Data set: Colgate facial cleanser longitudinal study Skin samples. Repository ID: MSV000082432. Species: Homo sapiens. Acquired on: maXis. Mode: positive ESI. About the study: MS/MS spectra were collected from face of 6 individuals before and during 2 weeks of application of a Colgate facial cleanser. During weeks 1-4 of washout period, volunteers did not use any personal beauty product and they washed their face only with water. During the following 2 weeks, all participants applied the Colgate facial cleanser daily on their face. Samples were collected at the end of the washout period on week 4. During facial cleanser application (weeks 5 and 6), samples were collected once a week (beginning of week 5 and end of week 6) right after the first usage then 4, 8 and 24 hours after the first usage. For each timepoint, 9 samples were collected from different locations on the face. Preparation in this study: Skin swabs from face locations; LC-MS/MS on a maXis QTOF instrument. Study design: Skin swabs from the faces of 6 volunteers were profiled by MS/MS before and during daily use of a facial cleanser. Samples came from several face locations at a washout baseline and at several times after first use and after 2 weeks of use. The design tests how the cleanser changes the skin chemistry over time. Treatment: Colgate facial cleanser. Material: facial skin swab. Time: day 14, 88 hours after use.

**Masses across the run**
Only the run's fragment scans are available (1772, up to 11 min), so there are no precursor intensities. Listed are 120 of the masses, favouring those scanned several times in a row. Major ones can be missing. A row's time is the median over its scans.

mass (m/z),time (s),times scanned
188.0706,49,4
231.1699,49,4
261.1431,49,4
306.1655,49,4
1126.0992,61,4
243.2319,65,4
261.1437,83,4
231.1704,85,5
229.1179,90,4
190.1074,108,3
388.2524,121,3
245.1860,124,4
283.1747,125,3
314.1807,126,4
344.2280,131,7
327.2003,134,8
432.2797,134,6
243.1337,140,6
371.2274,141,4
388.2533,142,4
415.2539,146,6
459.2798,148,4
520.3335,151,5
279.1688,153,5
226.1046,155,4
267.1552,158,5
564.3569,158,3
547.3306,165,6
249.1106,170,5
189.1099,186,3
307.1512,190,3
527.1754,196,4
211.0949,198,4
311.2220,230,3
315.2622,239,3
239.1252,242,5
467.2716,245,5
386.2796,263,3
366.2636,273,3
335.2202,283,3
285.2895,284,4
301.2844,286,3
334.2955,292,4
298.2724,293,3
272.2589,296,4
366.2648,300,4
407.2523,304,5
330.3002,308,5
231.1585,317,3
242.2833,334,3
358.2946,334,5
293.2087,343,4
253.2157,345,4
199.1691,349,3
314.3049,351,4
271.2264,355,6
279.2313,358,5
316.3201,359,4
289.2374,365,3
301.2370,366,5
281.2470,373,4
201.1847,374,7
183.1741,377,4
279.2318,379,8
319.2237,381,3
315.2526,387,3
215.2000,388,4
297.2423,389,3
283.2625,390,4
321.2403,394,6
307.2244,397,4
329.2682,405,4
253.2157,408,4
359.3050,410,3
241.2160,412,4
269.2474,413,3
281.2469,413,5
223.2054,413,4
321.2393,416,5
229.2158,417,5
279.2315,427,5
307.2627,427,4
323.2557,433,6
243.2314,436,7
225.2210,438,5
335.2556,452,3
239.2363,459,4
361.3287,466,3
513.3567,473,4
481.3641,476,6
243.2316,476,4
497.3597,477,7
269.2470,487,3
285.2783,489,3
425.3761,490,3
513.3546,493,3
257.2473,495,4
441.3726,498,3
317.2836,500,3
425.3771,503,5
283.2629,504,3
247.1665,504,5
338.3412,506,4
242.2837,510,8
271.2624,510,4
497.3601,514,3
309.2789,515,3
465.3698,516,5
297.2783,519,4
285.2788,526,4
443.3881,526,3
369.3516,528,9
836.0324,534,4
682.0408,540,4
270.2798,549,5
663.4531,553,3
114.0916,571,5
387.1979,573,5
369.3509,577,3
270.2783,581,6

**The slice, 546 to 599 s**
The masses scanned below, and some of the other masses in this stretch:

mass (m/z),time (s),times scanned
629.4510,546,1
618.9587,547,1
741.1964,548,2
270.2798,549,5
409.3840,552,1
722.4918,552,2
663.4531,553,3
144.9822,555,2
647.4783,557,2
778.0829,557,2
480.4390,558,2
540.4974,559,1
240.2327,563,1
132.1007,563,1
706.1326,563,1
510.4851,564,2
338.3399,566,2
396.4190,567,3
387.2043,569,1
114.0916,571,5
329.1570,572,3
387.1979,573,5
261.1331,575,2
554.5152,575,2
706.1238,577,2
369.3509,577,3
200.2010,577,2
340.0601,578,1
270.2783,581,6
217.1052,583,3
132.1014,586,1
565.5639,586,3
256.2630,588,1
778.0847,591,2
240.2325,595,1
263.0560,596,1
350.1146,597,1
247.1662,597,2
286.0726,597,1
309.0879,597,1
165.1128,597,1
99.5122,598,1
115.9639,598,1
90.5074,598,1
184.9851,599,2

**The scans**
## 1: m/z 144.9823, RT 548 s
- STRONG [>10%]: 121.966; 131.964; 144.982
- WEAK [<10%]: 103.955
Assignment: Best ion formula, uncertain: C5H2N2NaS+. This scan alone may not settle the call.

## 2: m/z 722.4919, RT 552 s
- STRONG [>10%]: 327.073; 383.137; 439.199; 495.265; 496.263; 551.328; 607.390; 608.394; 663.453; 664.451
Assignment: Best ion formula, uncertain: C44H69NO5P+.
Assigned peaks:
  664.451 C41H63NO4P+
  663.453 C42H64O4P+
  607.390 C38H56O4P+
  551.328 C34H48O4P+
  496.263 C29H39NO4P+
  495.265 C30H40O4P+
  439.199 C26H32O4P+
  383.137 C22H24O4P+

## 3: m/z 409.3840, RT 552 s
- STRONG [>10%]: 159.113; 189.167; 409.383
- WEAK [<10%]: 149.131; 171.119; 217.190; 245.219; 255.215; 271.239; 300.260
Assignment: Composition C30H49+; not identified further. This scan alone may not settle the call.

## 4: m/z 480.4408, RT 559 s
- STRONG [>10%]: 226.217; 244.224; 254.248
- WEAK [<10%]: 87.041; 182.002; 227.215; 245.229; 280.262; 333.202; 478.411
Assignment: Best ion formula, uncertain: C30H58NO3+. This scan alone may not settle the call.
Assigned peaks:
  280.262 C18H34NO+
  254.248 C16H32NO+
  226.217 C14H28NO+

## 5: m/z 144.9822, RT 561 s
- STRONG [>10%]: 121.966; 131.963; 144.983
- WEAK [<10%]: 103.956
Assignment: Likely inorganic or metal-containing ion.

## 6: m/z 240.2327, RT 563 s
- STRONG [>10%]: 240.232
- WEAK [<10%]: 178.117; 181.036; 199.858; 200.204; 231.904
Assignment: Best ion formula, uncertain: C15H30NO+. This scan alone may not settle the call.

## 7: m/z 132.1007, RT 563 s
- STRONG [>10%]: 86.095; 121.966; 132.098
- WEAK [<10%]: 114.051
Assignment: Best ion formula, uncertain: C6H14NO2+. This scan alone may not settle the call. Much of the strong signal is not assigned to this ion.

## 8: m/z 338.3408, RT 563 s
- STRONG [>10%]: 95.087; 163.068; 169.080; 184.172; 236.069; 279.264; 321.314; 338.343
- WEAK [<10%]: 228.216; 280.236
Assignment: Composition C22H44NO+; not identified further.

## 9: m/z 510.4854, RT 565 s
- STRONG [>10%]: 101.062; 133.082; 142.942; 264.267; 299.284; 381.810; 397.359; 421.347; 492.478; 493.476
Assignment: Probably Cer 32:1;O2, C32H63NO3, as [M+H]+. Much of the strong signal is not assigned to this ion.

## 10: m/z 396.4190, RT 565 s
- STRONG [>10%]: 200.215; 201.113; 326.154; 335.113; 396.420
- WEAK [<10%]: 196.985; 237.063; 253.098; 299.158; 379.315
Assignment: Best ion formula, uncertain: C26H54NO+. This scan alone may not settle the call.

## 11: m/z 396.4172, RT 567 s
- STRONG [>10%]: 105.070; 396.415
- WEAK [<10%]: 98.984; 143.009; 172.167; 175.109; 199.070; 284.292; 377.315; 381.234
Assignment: Best ion formula, uncertain: C26H54NO+. This scan alone may not settle the call.

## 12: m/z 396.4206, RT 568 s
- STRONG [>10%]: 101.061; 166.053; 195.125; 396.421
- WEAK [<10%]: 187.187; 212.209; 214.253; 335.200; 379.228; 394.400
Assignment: Best ion formula, uncertain: C26H54NO+. This scan alone may not settle the call.

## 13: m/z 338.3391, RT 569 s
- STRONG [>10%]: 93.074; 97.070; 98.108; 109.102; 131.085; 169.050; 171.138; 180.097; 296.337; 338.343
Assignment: Composition C22H44NO+; not identified further. This scan alone may not settle the call.

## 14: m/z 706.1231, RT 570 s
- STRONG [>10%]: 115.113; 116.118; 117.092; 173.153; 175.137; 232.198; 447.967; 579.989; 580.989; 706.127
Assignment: Fragments with one fitting formula: 117.092 C6H13O2+.

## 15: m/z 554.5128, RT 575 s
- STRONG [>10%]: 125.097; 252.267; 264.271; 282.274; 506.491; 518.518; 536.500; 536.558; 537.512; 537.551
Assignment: Ion C34H68NO4+, likely [M+H]+ of C34H67NO4; structure open. Likely class: Sphingolipids.
Assigned peaks:
  536.500 C34H66NO3+
  506.491 C33H64NO2+
  252.267 C17H34N+

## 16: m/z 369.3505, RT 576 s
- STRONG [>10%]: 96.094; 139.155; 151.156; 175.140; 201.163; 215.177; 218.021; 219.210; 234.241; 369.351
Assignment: Composition C27H45+; not identified further. This scan alone may not settle the call. Much of the strong signal is not assigned to this ion.

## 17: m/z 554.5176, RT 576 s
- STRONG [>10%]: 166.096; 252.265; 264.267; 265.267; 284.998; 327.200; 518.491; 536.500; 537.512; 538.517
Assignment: Best ion formula, uncertain: C34H68NO4+. Much of the strong signal is not assigned to this ion.

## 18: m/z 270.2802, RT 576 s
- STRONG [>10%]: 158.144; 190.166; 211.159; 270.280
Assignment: Best ion formula, uncertain: C17H36NO+. This scan alone may not settle the call.

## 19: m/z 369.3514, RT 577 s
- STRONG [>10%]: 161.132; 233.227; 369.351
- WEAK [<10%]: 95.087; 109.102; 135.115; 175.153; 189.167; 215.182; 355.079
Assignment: Composition C27H45+; not identified further.

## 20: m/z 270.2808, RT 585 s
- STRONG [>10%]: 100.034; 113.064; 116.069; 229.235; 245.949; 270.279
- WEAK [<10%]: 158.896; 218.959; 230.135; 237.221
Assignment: Best ion formula, uncertain: C17H36NO+. This scan alone may not settle the call.

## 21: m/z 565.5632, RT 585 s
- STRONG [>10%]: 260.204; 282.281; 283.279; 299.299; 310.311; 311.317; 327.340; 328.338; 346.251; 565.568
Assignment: Composition C36H73N2O2+; not identified further. This scan alone may not settle the call.

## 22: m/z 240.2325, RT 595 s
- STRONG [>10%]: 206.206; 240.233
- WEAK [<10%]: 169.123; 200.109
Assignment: Best ion formula, uncertain: C15H30NO+. This scan alone may not settle the call.

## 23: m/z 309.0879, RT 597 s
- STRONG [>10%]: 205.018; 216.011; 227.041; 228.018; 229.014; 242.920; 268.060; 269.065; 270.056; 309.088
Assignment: Best ion formula, uncertain: C17H14ClN4+. This scan alone may not settle the call. Much of the strong signal is not assigned to this ion.

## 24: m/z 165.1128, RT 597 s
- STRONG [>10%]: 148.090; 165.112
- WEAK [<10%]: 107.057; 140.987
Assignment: Best ion formula, uncertain: C8H13N4+. This scan alone may not settle the call.

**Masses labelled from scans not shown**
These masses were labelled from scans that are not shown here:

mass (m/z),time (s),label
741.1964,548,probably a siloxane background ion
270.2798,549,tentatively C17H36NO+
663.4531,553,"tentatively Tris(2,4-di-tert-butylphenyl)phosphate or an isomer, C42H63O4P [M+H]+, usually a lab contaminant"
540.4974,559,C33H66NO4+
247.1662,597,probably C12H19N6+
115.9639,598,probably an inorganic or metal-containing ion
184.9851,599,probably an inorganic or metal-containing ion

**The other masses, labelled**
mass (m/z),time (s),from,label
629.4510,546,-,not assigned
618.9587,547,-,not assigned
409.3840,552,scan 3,probably C30H49+
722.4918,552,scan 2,tentatively C44H69NO5P+
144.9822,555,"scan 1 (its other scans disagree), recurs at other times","tentatively C5H2N2NaS+ (perhaps background, or a peak's tail)"
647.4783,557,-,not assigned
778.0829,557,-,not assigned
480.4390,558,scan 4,tentatively C30H58NO3+
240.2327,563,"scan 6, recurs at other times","tentatively C15H30NO+ (perhaps background, or a peak's tail)"
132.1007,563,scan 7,tentatively C6H14NO2+ (the spectrum may be mixed)
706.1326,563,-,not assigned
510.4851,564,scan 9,"likely Cer 32:1;O2, C32H63NO3 [M+H]+ (the spectrum may be mixed)"
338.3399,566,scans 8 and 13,probably C22H44NO+
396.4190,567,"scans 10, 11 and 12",tentatively C26H54NO+
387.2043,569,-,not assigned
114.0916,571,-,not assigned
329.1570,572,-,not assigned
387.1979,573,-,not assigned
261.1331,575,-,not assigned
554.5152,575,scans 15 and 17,probably C34H67NO4 [M+H]+
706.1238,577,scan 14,not assigned
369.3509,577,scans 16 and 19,probably C27H45+ (the spectrum may be mixed)
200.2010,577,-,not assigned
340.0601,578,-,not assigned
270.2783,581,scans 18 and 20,tentatively C17H36NO+
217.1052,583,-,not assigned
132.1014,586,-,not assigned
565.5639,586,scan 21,probably C36H73N2O2+
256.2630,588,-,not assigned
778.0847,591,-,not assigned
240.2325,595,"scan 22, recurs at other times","tentatively C15H30NO+ (perhaps background, or a peak's tail)"
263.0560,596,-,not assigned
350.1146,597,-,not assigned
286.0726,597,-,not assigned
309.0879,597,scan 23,tentatively C17H14ClN4+ (the spectrum may be mixed)
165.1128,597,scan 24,tentatively C8H13N4+
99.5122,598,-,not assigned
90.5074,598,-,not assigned